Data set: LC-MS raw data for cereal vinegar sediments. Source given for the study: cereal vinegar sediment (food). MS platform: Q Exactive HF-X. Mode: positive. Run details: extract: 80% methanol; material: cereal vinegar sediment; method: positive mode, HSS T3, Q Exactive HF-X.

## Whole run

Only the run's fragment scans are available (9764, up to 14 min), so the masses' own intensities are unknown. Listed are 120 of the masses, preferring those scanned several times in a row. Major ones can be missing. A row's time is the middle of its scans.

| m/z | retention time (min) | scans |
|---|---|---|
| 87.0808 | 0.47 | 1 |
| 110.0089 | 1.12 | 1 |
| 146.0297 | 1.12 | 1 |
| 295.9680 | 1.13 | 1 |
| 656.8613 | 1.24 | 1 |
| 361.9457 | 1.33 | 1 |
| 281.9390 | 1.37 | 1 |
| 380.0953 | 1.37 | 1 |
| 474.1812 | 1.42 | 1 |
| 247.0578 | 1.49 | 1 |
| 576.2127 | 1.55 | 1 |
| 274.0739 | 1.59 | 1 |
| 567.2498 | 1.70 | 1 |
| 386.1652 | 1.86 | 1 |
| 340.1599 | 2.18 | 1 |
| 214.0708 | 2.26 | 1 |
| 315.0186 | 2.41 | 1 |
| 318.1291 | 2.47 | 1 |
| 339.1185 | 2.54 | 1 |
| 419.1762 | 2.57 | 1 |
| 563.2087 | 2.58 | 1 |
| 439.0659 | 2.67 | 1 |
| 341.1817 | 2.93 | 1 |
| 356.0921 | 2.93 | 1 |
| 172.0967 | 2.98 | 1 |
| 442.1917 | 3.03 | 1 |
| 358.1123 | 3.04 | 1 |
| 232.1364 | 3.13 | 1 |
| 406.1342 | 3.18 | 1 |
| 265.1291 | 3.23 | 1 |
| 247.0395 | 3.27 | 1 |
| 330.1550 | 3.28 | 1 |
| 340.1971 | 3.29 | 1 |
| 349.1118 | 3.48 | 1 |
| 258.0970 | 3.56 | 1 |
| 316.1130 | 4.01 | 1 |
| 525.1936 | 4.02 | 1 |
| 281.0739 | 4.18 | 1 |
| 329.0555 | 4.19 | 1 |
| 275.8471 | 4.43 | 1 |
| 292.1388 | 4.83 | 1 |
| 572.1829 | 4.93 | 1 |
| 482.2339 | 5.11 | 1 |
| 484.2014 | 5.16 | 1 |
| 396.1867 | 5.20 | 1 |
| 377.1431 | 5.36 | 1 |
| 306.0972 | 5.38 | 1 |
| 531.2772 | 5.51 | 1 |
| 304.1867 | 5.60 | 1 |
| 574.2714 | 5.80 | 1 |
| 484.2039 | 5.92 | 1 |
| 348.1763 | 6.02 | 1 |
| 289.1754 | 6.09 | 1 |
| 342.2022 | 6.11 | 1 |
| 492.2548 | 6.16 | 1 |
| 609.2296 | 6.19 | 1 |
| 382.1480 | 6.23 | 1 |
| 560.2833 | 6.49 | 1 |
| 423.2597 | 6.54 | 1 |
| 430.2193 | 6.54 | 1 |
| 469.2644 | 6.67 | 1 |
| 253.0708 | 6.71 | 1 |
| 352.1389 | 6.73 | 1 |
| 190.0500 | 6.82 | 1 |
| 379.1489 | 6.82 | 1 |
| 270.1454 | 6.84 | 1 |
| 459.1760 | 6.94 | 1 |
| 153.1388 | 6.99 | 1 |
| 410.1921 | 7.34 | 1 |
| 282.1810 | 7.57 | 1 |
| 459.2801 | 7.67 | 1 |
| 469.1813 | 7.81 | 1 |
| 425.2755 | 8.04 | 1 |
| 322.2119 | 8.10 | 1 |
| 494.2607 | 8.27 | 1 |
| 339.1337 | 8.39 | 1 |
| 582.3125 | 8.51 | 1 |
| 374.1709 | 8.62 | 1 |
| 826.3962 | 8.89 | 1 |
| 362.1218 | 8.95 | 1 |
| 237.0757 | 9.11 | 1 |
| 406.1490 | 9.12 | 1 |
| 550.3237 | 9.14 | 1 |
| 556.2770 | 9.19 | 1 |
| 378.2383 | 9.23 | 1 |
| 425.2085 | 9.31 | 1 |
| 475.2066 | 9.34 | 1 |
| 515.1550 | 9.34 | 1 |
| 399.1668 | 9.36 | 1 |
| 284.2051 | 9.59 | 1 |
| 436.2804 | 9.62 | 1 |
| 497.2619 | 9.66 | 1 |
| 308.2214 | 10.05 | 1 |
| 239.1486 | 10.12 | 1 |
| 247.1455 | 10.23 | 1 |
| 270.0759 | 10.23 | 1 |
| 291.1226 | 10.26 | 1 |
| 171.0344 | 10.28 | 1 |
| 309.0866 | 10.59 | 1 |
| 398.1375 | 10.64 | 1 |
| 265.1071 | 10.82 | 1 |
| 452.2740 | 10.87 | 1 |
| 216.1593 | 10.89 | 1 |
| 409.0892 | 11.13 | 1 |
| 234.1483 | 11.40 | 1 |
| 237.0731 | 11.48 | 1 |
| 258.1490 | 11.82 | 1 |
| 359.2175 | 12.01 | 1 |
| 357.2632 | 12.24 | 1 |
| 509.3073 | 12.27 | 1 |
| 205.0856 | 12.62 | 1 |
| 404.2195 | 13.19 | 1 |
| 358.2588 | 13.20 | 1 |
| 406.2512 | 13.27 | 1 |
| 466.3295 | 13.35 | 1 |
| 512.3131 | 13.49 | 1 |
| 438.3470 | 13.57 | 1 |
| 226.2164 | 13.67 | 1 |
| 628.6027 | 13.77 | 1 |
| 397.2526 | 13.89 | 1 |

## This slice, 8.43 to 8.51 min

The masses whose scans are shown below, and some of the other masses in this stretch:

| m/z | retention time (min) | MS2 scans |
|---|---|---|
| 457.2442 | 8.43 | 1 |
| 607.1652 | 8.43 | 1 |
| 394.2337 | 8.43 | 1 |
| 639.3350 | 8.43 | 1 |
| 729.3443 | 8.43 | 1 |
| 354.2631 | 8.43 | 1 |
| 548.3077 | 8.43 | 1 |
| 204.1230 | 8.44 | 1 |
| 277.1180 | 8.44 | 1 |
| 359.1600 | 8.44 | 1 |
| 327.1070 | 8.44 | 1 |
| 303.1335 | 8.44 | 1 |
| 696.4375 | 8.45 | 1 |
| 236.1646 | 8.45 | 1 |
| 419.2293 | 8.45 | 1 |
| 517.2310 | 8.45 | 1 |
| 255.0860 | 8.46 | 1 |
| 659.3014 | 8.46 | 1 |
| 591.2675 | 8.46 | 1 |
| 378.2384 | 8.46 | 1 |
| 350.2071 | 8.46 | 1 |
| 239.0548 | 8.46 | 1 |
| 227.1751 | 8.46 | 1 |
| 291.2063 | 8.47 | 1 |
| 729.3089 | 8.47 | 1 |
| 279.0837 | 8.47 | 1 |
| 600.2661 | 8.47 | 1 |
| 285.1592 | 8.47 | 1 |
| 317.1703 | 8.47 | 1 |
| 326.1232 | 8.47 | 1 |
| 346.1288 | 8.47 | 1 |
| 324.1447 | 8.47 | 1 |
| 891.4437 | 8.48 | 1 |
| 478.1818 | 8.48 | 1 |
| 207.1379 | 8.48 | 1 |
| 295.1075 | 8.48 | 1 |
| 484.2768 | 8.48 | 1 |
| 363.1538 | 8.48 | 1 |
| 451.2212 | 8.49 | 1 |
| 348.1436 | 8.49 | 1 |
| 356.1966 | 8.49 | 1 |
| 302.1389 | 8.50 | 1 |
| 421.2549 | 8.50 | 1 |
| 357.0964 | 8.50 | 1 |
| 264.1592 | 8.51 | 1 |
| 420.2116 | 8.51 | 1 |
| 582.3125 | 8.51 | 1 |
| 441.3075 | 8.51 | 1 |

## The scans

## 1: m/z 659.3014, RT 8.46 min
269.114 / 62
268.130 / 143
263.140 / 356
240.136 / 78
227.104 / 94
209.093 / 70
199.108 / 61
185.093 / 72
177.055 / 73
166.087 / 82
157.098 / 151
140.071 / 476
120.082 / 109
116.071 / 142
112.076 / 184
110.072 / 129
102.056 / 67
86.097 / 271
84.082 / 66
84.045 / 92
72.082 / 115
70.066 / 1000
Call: By mass alone: 166.087 C9H12NO2+, 157.098 C7H13N2O2+, 140.071 C7H10NO2+, 120.082 C8H10N+, 116.071 C5H10NO2+, 112.076 C6H10NO+, 110.072 C5H8N3+, 86.097 C5H12N+, 84.082 C5H10N+, 84.045 C4H6NO+, 70.066 C4H8N+.

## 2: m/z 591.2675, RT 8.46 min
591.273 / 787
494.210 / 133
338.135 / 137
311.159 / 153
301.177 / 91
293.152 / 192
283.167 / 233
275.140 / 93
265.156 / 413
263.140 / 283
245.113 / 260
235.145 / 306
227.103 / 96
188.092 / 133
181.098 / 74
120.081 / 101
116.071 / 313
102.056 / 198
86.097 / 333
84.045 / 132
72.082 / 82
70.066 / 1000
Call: By mass alone: 120.081 C8H10N+, 116.071 C5H10NO2+, 102.056 C4H8NO2+, 86.097 C5H12N+, 84.045 C4H6NO+, 72.082 C4H10N+, 70.066 C4H8N+. Formula candidates: C31H40N2NaO8+, score 0.09.

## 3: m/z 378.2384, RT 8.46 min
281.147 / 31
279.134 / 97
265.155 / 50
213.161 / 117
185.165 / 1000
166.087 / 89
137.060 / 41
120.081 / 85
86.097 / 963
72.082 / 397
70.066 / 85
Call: C20H32N3O4+; most likely C20H31N3O4 as [M+H]+. No structure assigned. Estimated probability 0.97. Likely class: Polypeptides.
Chance of each structure for C20H31N3O4 [M+H]+:
  Ile-Val-Phe, CCC(C)C(N)C(=O)NC(C(=O)NC(Cc1ccccc1)C(=O)O)C(C)C (0.44)
  Leu-Val-Phe, CC(C)CC(N)C(=O)NC(C(=O)NC(Cc1ccccc1)C(=O)O)C(C)C (0.04)
  Val-Ile-Phe, CCC(C)C(NC(=O)C(N)C(C)C)C(=O)NC(Cc1ccccc1)C(=O)O (0.03)
  something else (0.49)
Peaks:
  m/z 70.066 C4H8N+
  m/z 72.082 C4H10N+
  m/z 86.097 C5H12N+
  m/z 120.081 C8H10N+
  m/z 137.060 C8H9O2+
  m/z 166.087 C9H12NO2+
  m/z 185.165 C10H21N2O+
  m/z 213.161 C11H21N2O2+

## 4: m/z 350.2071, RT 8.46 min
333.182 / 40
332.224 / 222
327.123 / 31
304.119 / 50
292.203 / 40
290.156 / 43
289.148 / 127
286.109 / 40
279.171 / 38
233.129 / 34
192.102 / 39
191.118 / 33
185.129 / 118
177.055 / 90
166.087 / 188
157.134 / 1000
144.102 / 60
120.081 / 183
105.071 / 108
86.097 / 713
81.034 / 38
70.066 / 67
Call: C18H28N3O4+; most likely C18H27N3O4 as [M+H]+. No structure assigned. Estimated probability 0.97.
Chance of each structure for C18H27N3O4 [M+H]+:
  Ala-Ile-Phe, CCC(C)C(NC(=O)C(C)N)C(=O)NC(Cc1ccccc1)C(=O)O (0.08)
  Ala-Leu-Phe, CC(C)CC(NC(=O)C(C)N)C(=O)NC(Cc1ccccc1)C(=O)O (0.07)
  Ile-Ala-Phe, CCC(C)C(N)C(=O)NC(C)C(=O)NC(Cc1ccccc1)C(=O)O (0.04)
  Leu-Ala-Phe, CC(C)CC(N)C(=O)NC(C)C(=O)NC(Cc1ccccc1)C(=O)O (0.03)
  something else (0.78)
Peaks:
  m/z 70.066 C4H8N+
  m/z 86.097 C5H12N+
  m/z 105.071 C8H9+
  m/z 120.081 C8H10N+
  m/z 144.102 C7H14NO2+
  m/z 157.134 C8H17N2O+
  m/z 166.087 C9H12NO2+
  m/z 177.055 C10H9O3+
  m/z 185.129 C9H17N2O2+
  m/z 333.182 C18H25N2O4+ (NH3 lost)

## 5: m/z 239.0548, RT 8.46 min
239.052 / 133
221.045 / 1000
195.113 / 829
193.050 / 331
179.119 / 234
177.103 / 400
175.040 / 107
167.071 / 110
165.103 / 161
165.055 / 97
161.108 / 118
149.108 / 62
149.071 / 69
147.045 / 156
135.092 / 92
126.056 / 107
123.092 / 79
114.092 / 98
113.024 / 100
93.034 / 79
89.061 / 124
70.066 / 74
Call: C11H11O6+; most likely C11H10O6 as [M+H]+. No structure assigned.

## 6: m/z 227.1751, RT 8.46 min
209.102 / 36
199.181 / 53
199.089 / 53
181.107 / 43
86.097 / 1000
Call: Ion formula C12H23N2O2+; adduct and structure open. Estimated probability 0.99.
Peaks:
  m/z 86.097 C5H12N+
  m/z 199.181 C11H23N2O+ (CO lost)

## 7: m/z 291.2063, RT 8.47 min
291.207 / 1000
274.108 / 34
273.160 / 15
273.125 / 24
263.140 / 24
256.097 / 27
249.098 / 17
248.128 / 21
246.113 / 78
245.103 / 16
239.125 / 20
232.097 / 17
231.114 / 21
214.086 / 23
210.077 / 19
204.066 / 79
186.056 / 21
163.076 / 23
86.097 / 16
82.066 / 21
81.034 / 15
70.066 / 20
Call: By mass alone: 86.097 C5H12N+, 82.066 C5H8N+, 81.034 C5H5O+, 70.066 C4H8N+.

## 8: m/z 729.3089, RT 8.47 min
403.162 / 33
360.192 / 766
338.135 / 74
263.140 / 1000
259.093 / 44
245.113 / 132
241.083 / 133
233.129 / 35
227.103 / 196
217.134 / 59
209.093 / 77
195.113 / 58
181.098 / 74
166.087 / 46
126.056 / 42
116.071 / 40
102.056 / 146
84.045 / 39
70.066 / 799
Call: By mass alone: 102.056 C4H8NO2+, 70.066 C4H8N+.

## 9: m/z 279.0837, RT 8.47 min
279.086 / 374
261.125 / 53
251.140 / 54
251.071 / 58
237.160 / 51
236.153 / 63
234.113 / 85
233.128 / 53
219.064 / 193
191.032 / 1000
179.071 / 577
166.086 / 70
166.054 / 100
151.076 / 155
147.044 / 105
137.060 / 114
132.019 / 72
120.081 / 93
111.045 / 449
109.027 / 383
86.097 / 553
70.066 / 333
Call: Losses from the precursor: C2H4O2 to 219.064. By mass alone: 111.045 C6H7O2+, 70.066 C4H8N+.

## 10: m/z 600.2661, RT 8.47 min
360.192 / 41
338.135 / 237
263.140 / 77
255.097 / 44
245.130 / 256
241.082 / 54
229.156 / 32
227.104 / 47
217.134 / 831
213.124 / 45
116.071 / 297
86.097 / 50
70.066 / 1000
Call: By mass alone: 116.071 C5H10NO2+, 86.097 C5H12N+, 70.066 C4H8N+.

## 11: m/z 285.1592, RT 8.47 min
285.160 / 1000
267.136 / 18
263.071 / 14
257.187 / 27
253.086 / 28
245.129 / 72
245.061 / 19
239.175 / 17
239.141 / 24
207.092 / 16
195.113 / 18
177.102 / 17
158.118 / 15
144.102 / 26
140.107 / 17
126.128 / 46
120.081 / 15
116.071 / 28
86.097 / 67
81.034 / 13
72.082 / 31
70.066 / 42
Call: Ion formula probably C17H21N2O2+. This ion alone may not settle the call. Estimated probability 0.68.
Peaks:
  m/z 70.066 C4H8N+
  m/z 72.082 C4H10N+
  m/z 81.034 C5H5O+
  m/z 86.097 C5H12N+
  m/z 116.071 C5H10NO2+
  m/z 120.081 C8H10N+
  m/z 126.128 C8H16N+
  m/z 140.107 C8H14NO+
  m/z 144.102 C7H14NO2+
  m/z 158.118 C8H16NO2+
  m/z 195.113 C10H15N2O2+ (C7H6 lost)
  m/z 207.092 C14H11N2+
  m/z 245.129 C14H17N2O2+ (C3H4 lost)
  m/z 285.160 precursor

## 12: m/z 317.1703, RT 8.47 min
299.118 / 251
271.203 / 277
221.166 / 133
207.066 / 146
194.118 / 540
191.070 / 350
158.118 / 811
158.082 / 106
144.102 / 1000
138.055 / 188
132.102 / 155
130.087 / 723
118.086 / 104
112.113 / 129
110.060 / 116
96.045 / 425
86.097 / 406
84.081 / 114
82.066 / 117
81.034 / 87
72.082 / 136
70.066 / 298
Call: Ion formula probably C14H25N2O6+. This ion alone may not settle the call. Estimated probability 0.73.
Peaks:
  m/z 70.066 C4H8N+
  m/z 72.082 C4H10N+
  m/z 81.034 C5H5O+
  m/z 82.066 C5H8N+
  m/z 84.081 C5H10N+
  m/z 86.097 C5H12N+
  m/z 96.045 C5H6NO+
  m/z 110.060 C6H8NO+
  m/z 112.113 C7H14N+
  m/z 118.086 C5H12NO2+
  m/z 130.087 C6H12NO2+
  m/z 132.102 C6H14NO2+
  m/z 138.055 C7H8NO2+
  m/z 144.102 C7H14NO2+
  m/z 158.082 C7H12NO3+
  m/z 158.118 C8H16NO2+
  m/z 191.070 C11H11O3+
  m/z 194.118 C11H16NO2+
  m/z 207.066 C11H11O4+
  m/z 221.166 C13H21N2O+ (CH4O5 lost)

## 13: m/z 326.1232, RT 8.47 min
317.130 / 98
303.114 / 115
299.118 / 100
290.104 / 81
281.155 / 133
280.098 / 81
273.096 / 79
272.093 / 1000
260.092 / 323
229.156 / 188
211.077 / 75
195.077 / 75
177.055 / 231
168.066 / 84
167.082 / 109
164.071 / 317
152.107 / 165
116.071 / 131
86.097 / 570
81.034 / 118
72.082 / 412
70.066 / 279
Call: Ion formula probably C15H20NO7+. Estimated probability 0.72.
Peaks:
  m/z 70.066 C4H8N+
  m/z 72.082 C4H10N+
  m/z 81.034 C5H5O+
  m/z 86.097 C5H12N+
  m/z 116.071 C5H10NO2+
  m/z 152.107 C9H14NO+
  m/z 164.071 C9H10NO2+
  m/z 168.066 C8H10NO3+
  m/z 177.055 C10H9O3+
  m/z 211.077 C14H11O2+
  m/z 260.092 C14H14NO4+
  m/z 272.093 C15H14NO4+ (3 H2O lost)
  m/z 290.104 C15H16NO5+ (2 H2O lost)

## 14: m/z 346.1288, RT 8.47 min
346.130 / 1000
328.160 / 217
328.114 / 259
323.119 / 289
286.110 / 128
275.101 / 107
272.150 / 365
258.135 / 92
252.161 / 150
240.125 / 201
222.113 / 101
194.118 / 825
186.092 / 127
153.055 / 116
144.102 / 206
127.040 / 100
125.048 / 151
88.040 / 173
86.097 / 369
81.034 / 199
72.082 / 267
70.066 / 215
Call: Ion formula probably C18H20NO6+. Estimated probability 0.51.
Peaks:
  m/z 70.066 C4H8N+
  m/z 72.082 C4H10N+
  m/z 81.034 C5H5O+
  m/z 86.097 C5H12N+
  m/z 88.040 C3H6NO2+
  m/z 125.048 C6H7NO2+•
  m/z 127.040 C6H7O3+
  m/z 144.102 C7H14NO2+
  m/z 153.055 C8H9O3+
  m/z 186.092 C12H12NO+
  m/z 194.118 C11H16NO2+
  m/z 222.113 C12H16NO3+
  m/z 346.130 precursor

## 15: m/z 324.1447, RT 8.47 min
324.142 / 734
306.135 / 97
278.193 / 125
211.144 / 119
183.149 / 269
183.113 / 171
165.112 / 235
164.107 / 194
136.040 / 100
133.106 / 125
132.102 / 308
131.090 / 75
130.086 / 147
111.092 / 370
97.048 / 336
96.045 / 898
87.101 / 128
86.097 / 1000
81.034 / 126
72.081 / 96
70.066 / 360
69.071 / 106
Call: Ion formula probably C16H22NO6+. Estimated probability 0.72.
Peaks:
  m/z 69.071 C5H9+
  m/z 70.066 C4H8N+
  m/z 72.081 C4H10N+
  m/z 81.034 C5H5O+
  m/z 86.097 C5H12N+
  m/z 96.045 C5H6NO+
  m/z 130.086 C6H12NO2+
  m/z 132.102 C6H14NO2+
  m/z 136.040 C7H6NO2+
  m/z 164.107 C10H14NO+
  m/z 165.112 C7H17O4+
  m/z 306.135 C16H20NO5+ (H2O lost)
  m/z 324.142 precursor

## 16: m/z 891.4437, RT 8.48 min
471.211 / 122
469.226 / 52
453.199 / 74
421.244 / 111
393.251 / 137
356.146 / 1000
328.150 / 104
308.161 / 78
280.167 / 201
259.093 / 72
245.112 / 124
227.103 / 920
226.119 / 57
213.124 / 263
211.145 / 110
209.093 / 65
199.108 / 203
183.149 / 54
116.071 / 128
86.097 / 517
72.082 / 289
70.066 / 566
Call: By mass alone: 116.071 C5H10NO2+, 86.097 C5H12N+, 72.082 C4H10N+, 70.066 C4H8N+.

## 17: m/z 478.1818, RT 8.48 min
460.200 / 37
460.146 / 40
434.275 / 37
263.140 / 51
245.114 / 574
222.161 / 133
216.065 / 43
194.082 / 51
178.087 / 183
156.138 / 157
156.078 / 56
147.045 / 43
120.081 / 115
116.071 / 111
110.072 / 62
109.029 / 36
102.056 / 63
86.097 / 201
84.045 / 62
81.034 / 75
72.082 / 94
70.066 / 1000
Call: By mass alone: 156.078 C6H10N3O2+, 120.081 C8H10N+, 116.071 C5H10NO2+, 110.072 C5H8N3+, 102.056 C4H8NO2+, 86.097 C5H12N+, 84.045 C4H6NO+, 81.034 C5H5O+, 72.082 C4H10N+, 70.066 C4H8N+. Formula candidates: C22H28N3O9+, score 0.39.

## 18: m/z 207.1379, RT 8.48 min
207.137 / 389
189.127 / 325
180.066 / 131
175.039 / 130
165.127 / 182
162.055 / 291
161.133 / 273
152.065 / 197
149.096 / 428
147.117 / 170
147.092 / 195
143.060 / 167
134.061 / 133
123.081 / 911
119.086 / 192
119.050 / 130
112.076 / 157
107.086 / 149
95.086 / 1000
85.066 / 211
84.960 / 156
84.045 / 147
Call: Ion formula C13H19O2+; adduct and structure open. Estimated probability 0.99.
Peaks:
  m/z 85.066 C5H9O+
  m/z 95.086 C7H11+
  m/z 107.086 C8H11+
  m/z 119.050 C8H7O+ (C5H12O lost)
  m/z 119.086 C9H11+ (C4H8O2 lost)
  m/z 123.081 C8H11O+ (C5H8O lost)
  m/z 147.117 C11H15+ (C2H4O2 lost)
  m/z 149.096 C10H13O+ (C3H6O lost)
  m/z 161.133 C12H17+ (CH2O2 lost)
  m/z 165.127 C11H17O+ (C2H2O lost)
  m/z 207.137 precursor

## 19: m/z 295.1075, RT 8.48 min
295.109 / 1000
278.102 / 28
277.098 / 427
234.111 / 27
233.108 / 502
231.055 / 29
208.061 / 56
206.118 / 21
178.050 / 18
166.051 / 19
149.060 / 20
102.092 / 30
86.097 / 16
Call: Formula C17H14N2O3 ([M+H]+), rings plus double bonds: 12. No structure assigned.
Peaks:
  m/z 233.108 C16H13N2+ (CH2O3 lost)
  m/z 277.098 C17H13N2O2+ (H2O lost)
  m/z 295.109 precursor

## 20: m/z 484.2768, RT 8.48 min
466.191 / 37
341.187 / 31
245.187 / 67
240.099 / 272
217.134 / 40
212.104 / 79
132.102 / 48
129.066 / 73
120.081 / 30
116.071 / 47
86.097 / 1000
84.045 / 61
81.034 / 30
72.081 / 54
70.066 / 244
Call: C22H38N5O7+; most likely C22H37N5O7 as [M+H]+. No structure assigned. Estimated probability 0.84.
Chance of each structure for C22H37N5O7 [M+H]+:
  CCC(C)C(NC(=O)C(NC(=O)C(CCC(N)=O)NC(=O)C1CCC(=O)N1)C(C)CC)C(=O)O (in silico) (0.06)
  CCC(C)C(NC(=O)C(CCC(N)=O)NC(=O)C1CCC(=O)N1)C(=O)NC(CC(C)C)C(=O)O (in silico) (0.04)
  something else (0.90)
Peaks:
  m/z 70.066 C4H8N+
  m/z 72.081 C4H10N+
  m/z 84.045 C4H6NO+
  m/z 86.097 C5H12N+
  m/z 116.071 C5H10NO2+
  m/z 129.066 C5H9N2O2+
  m/z 132.102 C6H14NO2+
  m/z 212.104 C9H14N3O3+
  m/z 240.099 C10H14N3O4+
  m/z 245.187 C12H25N2O3+

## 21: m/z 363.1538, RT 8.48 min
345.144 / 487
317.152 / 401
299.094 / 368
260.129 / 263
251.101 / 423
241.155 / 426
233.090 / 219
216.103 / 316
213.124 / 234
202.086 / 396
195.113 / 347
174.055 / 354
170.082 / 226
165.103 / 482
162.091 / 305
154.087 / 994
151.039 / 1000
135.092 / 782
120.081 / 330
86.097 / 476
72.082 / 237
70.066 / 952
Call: Losses from the precursor: H2O to 345.144. Formula candidates: C18H23N2O6+, score 0.50. Top candidate: [M+H]+ of C18H22N2O6. If C18H23N2O6+: peaks explained: 317.152 C17H21N2O4+, 299.094 C17H15O5+, 260.129 C15H18NO3+, 216.103 C13H14NO2+, 213.124 C10H17N2O3+, 202.086 C12H12NO2+, 195.113 C10H15N2O2+, 174.055 C10H8NO2+, 170.082 C8H12NO3+, 165.103 C9H13N2O+, 162.091 C10H12NO+, 154.087 C8H12NO2+, 151.039 C8H7O3+, 135.092 C8H11N2+, 120.081 C8H10N+, 86.097 C5H12N+, 72.082 C4H10N+, 70.066 C4H8N+.

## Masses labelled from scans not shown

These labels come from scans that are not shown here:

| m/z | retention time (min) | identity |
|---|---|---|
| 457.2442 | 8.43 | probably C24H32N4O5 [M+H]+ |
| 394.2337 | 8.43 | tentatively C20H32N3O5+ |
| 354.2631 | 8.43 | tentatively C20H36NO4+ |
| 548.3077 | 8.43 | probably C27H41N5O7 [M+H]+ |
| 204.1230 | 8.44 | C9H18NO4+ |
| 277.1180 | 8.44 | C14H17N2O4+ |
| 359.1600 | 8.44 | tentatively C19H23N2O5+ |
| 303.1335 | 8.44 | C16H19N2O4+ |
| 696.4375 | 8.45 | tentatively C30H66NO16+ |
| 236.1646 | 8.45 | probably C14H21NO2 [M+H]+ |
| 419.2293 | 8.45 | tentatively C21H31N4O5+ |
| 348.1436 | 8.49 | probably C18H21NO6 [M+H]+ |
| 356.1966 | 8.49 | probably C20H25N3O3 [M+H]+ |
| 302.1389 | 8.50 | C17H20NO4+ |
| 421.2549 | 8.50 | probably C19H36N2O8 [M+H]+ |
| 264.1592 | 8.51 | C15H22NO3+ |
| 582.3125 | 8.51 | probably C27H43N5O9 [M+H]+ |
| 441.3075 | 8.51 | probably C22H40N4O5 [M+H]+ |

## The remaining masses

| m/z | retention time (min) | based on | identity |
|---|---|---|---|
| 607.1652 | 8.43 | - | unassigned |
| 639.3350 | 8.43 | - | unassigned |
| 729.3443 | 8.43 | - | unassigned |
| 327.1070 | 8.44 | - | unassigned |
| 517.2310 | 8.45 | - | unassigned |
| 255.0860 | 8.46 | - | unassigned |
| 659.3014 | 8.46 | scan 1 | unassigned |
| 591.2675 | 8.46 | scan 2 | unassigned |
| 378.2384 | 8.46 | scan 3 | probably C20H31N3O4 [M+H]+ |
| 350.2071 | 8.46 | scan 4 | probably C18H27N3O4 [M+H]+ |
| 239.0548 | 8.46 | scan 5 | probably C11H10O6 [M+H]+ |
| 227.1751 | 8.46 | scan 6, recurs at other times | C12H23N2O2+ (perhaps background, or a peak's tail) |
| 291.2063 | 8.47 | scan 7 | unassigned |
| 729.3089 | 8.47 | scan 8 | unassigned |
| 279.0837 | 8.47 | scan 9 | unassigned |
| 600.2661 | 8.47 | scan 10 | unassigned |
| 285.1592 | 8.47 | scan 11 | tentatively C17H21N2O2+ |
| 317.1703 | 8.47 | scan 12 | tentatively C14H25N2O6+ |
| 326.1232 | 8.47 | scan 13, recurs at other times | tentatively C15H20NO7+ (perhaps background, or a peak's tail) |
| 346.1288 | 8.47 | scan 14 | tentatively C18H20NO6+ |
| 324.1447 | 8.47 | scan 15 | tentatively C16H22NO6+ |
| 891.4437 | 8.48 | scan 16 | unassigned |
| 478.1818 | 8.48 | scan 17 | unassigned |
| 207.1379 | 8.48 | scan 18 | C13H19O2+ |
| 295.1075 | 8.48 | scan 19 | probably C17H14N2O3 [M+H]+ |
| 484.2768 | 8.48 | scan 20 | probably C22H37N5O7 [M+H]+ |
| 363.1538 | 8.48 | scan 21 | unassigned |
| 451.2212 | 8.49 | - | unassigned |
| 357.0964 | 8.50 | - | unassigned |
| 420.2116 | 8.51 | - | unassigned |